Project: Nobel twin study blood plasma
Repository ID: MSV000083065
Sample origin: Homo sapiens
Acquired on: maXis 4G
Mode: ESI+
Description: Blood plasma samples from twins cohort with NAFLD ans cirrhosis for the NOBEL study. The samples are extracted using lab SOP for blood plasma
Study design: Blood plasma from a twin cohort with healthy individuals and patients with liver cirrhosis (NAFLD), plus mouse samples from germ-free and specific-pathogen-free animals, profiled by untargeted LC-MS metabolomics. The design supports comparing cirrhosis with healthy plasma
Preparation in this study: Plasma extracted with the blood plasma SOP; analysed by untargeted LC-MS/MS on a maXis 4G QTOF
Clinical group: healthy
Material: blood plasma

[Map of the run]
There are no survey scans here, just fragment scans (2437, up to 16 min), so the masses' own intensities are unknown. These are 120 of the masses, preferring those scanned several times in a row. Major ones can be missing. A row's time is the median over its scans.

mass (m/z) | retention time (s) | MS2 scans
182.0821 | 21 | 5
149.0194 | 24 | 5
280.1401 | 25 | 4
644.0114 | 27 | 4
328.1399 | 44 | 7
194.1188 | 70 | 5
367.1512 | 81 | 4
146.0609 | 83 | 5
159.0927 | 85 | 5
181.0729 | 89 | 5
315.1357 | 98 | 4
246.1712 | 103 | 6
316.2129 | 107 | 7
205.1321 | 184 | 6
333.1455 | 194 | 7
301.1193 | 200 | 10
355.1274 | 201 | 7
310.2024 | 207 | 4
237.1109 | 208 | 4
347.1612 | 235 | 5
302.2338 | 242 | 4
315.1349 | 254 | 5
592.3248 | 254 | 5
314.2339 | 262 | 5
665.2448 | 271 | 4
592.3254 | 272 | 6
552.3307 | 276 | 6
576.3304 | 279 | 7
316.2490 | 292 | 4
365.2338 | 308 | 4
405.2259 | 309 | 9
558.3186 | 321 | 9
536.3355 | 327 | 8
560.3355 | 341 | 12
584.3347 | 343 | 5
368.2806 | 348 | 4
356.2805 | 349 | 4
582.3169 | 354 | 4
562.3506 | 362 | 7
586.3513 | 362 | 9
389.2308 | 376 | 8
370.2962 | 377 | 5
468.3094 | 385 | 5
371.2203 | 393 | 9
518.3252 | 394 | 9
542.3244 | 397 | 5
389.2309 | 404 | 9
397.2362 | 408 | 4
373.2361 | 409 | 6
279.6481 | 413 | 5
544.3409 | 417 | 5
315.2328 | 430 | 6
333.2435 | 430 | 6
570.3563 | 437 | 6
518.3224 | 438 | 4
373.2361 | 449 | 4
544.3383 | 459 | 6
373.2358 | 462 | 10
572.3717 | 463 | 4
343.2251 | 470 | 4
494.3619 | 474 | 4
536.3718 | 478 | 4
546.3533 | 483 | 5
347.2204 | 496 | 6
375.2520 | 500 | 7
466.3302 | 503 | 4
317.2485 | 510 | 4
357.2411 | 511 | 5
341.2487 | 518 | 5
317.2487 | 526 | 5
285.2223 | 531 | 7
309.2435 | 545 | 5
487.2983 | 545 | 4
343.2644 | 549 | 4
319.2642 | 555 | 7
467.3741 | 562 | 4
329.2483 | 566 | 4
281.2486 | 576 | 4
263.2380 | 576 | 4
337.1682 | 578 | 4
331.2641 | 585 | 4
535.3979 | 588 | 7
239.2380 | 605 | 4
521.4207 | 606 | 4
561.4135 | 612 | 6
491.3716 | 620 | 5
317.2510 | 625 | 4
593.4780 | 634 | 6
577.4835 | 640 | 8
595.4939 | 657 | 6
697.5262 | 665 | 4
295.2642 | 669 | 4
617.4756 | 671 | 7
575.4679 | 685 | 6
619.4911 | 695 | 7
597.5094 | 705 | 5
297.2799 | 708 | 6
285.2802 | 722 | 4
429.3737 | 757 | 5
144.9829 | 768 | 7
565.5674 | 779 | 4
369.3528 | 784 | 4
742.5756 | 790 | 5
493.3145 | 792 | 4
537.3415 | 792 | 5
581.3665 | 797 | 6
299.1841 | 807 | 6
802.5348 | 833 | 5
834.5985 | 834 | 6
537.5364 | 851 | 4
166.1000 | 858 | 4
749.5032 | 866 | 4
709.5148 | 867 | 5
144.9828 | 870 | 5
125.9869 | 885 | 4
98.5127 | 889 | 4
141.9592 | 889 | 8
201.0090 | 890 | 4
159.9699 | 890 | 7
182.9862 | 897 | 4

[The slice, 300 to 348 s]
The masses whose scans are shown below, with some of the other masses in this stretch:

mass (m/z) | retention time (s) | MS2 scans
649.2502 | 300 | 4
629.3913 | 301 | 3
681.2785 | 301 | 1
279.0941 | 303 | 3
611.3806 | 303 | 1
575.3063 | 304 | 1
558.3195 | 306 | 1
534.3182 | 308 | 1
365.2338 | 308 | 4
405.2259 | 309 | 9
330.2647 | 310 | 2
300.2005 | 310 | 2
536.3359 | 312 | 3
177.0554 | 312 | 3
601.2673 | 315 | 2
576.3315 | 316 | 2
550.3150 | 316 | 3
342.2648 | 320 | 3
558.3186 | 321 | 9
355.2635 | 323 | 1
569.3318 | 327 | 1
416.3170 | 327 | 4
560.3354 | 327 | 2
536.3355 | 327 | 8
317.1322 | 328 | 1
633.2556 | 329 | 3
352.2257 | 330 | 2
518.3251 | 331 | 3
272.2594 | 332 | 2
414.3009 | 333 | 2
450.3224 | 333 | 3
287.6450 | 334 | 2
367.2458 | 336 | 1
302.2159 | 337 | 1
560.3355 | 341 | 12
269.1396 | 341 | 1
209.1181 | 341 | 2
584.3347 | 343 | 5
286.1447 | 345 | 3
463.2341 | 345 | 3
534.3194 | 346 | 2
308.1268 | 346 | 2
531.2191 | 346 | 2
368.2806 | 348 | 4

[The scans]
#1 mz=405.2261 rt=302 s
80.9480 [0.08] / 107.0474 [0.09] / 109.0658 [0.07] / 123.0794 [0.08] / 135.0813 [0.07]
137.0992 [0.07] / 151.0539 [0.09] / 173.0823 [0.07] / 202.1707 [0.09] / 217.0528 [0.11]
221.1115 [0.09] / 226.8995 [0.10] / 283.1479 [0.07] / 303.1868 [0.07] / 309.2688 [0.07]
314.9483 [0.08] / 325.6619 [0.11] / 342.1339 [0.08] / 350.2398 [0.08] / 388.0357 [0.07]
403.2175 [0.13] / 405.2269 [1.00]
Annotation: Fragments with one fitting formula: 135.0813 C9H11O+, 109.0658 C7H9O+.

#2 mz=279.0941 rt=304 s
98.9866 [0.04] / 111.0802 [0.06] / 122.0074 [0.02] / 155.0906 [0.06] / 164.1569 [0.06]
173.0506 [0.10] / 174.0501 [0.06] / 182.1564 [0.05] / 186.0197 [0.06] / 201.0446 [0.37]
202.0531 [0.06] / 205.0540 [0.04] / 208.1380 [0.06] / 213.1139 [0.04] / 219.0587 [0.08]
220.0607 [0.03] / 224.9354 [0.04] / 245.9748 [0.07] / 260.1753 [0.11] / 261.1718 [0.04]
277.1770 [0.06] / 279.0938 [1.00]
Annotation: Composition C18H16OP+; not identified further.

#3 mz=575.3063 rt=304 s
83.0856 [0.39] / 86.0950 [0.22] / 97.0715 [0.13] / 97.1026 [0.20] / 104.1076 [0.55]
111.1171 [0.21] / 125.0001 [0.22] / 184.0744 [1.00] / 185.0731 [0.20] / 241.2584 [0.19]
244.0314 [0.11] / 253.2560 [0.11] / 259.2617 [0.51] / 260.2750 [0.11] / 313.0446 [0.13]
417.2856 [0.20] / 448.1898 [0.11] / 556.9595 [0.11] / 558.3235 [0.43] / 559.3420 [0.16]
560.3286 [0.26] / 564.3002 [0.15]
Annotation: Fragments with one fitting formula: 111.1171 C8H15+, 104.1076 C5H14NO+, 97.1026 C7H13+, 83.0856 C6H11+. Commonly read as 104.1076 (choline), though other structures fit.

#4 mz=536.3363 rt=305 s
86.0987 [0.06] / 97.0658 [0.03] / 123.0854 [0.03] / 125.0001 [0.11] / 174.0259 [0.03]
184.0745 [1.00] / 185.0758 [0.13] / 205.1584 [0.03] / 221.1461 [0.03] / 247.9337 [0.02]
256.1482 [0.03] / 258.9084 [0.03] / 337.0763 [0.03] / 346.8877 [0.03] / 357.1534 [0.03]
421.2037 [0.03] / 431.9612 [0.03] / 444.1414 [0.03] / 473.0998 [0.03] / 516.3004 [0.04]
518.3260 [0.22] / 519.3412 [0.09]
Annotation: Ion C26H51NO8P+, likely [M+H]+ of C26H50NO8P; structure open. Estimated probability 0.84. Likely class: Glycerophospholipids.
Assigned peaks: 518.3260 = C26H49NO7P+ loss of H2O | 184.0745 = C5H15NO4P+ | 125.0001 = C2H6O4P+

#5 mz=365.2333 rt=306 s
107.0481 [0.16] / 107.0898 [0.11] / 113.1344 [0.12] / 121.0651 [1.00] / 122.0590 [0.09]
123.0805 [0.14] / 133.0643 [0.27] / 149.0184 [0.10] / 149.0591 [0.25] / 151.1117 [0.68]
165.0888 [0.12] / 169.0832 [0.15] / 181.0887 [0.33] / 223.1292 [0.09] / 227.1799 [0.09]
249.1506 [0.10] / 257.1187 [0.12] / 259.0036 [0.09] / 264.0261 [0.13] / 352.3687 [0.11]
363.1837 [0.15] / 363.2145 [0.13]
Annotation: Tentative composition C21H33O5+.

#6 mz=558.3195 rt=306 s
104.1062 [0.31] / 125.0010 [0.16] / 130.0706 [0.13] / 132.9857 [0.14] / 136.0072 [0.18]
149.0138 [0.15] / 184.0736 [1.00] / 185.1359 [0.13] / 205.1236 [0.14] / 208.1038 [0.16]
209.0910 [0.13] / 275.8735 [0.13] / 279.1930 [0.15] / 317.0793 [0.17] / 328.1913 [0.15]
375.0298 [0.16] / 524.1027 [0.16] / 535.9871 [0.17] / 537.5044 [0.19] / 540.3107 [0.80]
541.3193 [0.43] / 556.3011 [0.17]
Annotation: Tentative composition C26H50NNaO8P+. This ion alone may not settle the call. Estimated probability 0.87.
Assigned peaks: 540.3107 = C26H48NNaO7P+ loss of H2O | 328.1913 = C13H31NO6P+ | 317.0793 = C11H19NaO7P+ | 279.1930 = C15H28NaO3+ | 205.1236 = C13H17O2+

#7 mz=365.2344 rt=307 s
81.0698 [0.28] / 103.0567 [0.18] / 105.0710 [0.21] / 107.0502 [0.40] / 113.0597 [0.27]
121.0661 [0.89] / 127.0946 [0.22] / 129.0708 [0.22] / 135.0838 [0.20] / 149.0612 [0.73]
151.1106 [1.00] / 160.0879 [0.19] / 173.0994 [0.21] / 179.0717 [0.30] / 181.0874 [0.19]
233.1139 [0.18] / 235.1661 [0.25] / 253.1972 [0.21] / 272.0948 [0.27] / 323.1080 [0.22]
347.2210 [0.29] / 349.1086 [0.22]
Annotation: Tentative composition C21H33O5+.

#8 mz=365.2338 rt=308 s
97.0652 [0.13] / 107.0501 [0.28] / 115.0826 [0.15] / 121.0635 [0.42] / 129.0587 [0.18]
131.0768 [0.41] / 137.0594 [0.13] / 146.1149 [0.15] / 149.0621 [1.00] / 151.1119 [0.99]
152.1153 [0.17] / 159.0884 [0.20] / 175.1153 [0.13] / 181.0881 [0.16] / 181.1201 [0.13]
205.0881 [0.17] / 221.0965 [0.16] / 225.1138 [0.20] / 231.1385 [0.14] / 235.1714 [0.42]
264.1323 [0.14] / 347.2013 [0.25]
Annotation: Tentative composition C21H33O5+. Much of the strong signal is not assigned to this ion.

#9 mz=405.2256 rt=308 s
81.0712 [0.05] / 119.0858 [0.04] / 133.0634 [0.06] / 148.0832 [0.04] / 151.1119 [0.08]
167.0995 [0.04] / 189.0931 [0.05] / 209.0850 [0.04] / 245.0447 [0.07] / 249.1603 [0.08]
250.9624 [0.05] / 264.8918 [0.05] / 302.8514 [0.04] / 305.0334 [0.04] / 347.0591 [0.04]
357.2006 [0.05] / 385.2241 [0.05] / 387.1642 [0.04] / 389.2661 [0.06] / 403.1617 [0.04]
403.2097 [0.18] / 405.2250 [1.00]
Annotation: Fragments with one fitting formula: 119.0858 C9H11+, 81.0712 C6H9+.

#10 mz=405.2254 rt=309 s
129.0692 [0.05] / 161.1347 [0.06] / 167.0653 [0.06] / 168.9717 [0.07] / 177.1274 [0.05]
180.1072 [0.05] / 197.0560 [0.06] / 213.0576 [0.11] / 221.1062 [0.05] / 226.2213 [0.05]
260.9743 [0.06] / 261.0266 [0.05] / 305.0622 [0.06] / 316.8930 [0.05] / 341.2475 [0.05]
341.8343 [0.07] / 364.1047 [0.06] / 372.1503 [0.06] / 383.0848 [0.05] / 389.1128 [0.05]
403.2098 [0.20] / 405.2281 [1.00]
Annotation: Tentative composition C21H34NaO6+.

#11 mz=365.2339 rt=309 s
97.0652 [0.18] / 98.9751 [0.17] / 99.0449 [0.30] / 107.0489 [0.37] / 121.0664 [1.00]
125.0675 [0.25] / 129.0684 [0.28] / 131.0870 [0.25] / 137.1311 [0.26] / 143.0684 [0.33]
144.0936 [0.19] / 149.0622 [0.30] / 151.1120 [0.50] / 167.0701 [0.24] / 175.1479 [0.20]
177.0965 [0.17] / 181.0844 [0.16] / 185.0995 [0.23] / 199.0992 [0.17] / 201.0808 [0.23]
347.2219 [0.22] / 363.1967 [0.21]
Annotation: Composition C21H33O5+; not identified further. Much of the strong signal is not assigned to this ion.

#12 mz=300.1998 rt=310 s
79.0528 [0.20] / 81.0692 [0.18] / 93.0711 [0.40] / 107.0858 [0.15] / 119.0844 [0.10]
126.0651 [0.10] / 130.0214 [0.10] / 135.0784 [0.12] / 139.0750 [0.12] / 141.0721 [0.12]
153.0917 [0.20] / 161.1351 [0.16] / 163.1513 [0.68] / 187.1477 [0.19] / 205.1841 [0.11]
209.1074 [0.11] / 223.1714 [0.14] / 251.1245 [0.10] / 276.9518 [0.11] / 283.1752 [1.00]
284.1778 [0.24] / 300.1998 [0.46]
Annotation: Tentative composition C16H30NO2S+. A better scan would help confirm this.

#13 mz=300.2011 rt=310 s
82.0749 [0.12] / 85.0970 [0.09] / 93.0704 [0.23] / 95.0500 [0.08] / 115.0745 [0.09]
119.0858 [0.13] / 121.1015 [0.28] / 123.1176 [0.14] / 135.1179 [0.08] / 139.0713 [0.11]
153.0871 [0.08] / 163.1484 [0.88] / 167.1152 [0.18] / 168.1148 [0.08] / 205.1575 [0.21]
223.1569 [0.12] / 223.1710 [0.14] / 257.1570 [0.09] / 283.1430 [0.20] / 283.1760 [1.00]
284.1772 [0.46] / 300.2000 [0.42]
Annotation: Tentative composition C16H30NO2S+. A better scan would help confirm this.

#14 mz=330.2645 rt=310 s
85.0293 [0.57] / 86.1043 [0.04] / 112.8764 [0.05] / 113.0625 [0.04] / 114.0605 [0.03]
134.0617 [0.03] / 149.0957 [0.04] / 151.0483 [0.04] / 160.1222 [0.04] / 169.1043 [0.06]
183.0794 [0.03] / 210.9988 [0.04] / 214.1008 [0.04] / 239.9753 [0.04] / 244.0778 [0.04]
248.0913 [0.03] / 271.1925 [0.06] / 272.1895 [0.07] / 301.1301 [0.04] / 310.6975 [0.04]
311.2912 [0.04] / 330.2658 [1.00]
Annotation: Tentative composition C18H36NO4+. Estimated probability 0.89.
Assigned peaks: 330.2658 = C18H36NO4+ (precursor) | 271.1925 = C15H27O4+ loss of C3H9N | 85.0293 = C4H5O2+

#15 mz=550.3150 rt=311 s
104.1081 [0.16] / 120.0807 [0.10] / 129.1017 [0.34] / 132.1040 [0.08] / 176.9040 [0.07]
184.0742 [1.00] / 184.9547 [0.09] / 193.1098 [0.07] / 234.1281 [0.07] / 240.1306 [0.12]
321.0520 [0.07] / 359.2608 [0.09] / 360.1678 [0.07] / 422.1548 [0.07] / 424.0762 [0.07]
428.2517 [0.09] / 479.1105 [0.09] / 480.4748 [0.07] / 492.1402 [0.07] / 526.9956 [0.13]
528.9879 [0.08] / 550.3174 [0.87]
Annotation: A weak lead: PS 20:0, C26H50NO10P, [M+H-H2O]+. Estimated probability 0.58.
Assigned peaks: 550.3174 = C26H49NO9P+ (precursor) | 359.2608 = C23H35O3+ | 234.1281 = C17H16N+ | 184.0742 = C5H15NO4P+ | 120.0807 = C8H10N+ | 104.1081 = C5H14NO+

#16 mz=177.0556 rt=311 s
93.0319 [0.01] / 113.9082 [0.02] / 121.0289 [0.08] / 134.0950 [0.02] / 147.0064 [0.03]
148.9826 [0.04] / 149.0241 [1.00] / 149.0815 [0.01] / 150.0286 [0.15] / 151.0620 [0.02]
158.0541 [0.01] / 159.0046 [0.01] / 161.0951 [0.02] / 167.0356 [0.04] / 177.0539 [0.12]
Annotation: Composition C10H9O3+; not identified further. A better scan would help confirm this. Estimated probability 0.95.
Structure candidates for C10H10O4 [M+H-H2O]+, most likely first: 32% Monoethyl phthalate, CCOC(=O)c1ccccc1C(=O)O | 68% not listed
Assigned peaks: 177.0539 = C10H9O3+ (precursor) | 149.0241 = C8H5O3+ loss of C2H4 | 121.0289 = C7H5O2+ loss of C3H4O

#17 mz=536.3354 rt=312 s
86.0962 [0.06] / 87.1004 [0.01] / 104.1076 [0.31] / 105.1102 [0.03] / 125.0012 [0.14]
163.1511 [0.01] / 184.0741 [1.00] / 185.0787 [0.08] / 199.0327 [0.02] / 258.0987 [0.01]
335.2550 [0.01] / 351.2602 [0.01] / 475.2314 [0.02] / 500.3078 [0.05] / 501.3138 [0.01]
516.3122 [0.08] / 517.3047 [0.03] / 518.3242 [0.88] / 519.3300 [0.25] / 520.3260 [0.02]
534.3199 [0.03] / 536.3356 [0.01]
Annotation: Ion C26H51NO8P+, likely [M+H]+ of C26H50NO8P; structure open. Estimated probability 0.81. Likely class: Glycerophospholipids.
Assigned peaks: 536.3356 = C26H51NO8P+ (precursor) | 518.3242 = C26H49NO7P+ loss of H2O | 184.0741 = C5H15NO4P+ | 125.0012 = C2H6O4P+ | 104.1076 = C5H14NO+ | 86.0962 = C5H12N+

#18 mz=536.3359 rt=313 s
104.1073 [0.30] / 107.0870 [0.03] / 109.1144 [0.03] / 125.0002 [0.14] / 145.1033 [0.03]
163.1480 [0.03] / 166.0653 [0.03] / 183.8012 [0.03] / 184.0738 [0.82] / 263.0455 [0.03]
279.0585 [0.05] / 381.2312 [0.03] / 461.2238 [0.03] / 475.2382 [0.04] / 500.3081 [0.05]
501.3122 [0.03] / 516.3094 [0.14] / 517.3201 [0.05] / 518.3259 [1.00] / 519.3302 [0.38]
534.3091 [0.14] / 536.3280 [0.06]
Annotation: Ion C26H51NO8P+, likely [M+H]+ of C26H50NO8P; structure open. Estimated probability 0.78. Likely class: Glycerophospholipids.
Assigned peaks: 518.3259 = C26H49NO7P+ loss of H2O | 184.0738 = C5H15NO4P+ | 125.0002 = C2H6O4P+ | 104.1073 = C5H14NO+

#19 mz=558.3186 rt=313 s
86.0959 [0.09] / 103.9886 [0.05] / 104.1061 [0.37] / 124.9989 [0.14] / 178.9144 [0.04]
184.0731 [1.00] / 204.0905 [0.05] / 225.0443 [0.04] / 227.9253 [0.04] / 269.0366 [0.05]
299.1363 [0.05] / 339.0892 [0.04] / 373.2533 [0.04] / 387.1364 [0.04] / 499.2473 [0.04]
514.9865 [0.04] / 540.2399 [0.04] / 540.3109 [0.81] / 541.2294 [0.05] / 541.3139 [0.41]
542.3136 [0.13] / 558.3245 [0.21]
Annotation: Composition C28H49NO8P+; not identified further. A better scan would help confirm this. Estimated probability 0.95.
Assigned peaks: 558.3245 = C28H49NO8P+ (precursor) | 540.3109 = C28H47NO7P+ loss of H2O | 269.0366 = C15H10O3P+ | 184.0731 = C5H15NO4P+ | 86.0959 = C5H12N+

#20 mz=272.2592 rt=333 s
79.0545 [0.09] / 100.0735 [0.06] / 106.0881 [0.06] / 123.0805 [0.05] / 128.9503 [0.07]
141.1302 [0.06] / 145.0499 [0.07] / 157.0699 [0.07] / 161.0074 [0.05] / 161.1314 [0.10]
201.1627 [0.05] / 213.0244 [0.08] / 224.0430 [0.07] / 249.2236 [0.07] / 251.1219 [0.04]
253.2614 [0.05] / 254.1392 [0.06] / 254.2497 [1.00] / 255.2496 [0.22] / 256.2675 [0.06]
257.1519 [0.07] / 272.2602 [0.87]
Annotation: Composition C16H34NO2+; not identified further. Estimated probability 0.97.
Assigned peaks: 272.2602 = C16H34NO2+ (precursor) | 254.2497 = C16H32NO+ loss of H2O | 123.0805 = C8H11O+ | 79.0545 = C6H7+

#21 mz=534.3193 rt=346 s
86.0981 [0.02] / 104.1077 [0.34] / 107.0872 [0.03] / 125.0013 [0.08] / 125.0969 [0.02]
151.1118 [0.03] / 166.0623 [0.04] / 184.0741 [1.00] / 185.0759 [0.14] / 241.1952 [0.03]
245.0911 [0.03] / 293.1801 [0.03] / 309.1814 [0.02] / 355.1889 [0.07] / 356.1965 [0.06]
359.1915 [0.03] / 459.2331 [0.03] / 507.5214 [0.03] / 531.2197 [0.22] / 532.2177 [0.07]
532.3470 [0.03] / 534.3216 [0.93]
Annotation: Ion C26H49NO8P+, likely [M+H]+ of C26H48NO8P; structure open. Estimated probability 0.93. Likely class: Glycerophospholipids.
Structure candidates for C26H48NO8P [M+H]+, most likely first: 6% CCCc1oc(CCCCCCCCC(=O)OCC(O)COP(=O)([O-])OCC[N+](C)(C)C)c(C)c1C (in silico) | 4% CCCc1oc(CCCCCCCCC(=O)OC(CO)COP(=O)([O-])OCC[N+](C)(C)C)c(C)c1C (in silico) | 90% not listed
Assigned peaks: 534.3216 = C26H49NO8P+ (precursor) | 355.1889 = C15H32O7P+ loss of C11H17NO | 184.0741 = C5H15NO4P+ | 125.0013 = C2H6O4P+ | 104.1077 = C5H14NO+

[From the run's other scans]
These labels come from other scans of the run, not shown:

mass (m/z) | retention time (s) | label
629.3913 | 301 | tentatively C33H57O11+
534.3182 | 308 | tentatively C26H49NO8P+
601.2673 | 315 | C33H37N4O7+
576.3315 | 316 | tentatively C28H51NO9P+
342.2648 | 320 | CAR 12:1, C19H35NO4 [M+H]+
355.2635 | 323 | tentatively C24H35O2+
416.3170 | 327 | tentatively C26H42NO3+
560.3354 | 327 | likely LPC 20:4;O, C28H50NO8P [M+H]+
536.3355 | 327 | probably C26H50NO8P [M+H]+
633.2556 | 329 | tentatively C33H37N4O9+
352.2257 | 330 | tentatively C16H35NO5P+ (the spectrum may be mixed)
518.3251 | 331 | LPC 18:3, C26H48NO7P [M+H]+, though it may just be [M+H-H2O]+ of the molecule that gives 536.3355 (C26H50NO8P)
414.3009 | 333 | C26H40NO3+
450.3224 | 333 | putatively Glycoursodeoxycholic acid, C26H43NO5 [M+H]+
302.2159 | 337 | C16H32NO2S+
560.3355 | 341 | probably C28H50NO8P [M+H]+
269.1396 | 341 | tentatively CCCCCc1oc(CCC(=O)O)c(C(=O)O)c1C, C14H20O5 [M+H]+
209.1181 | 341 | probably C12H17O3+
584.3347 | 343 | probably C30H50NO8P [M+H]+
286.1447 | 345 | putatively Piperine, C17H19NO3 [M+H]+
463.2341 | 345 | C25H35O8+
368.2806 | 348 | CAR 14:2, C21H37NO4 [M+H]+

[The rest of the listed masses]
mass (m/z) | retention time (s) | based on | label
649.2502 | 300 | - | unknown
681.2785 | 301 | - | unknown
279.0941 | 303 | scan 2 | probably C18H16OP+
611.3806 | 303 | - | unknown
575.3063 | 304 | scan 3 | unknown
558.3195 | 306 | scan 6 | tentatively C26H50NNaO8P+
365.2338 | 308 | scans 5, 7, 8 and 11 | tentatively C21H33O5+
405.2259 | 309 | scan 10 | tentatively C21H34NaO6+
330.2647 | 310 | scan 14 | tentatively C18H36NO4+
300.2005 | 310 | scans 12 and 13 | tentatively C16H30NO2S+
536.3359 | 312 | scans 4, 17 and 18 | probably C26H50NO8P [M+H]+
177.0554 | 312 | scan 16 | probably C10H9O3+
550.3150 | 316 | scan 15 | tentatively PS 20:0, C26H50NO10P [M+H-H2O]+
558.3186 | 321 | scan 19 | probably C28H49NO8P+
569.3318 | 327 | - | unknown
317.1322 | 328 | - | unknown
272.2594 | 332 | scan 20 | C16H34NO2+
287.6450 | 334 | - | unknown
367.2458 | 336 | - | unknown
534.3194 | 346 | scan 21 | probably C26H48NO8P [M+H]+
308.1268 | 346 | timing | probably [M+Na]+ of the molecule that gives 286.1447 (putatively Piperine)
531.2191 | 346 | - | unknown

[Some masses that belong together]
- At 345 s, 2 masses probably come from one molecule, putatively Piperine (C17H19NO3): 286.1447 [M+H]+ and 308.1268 [M+Na]+.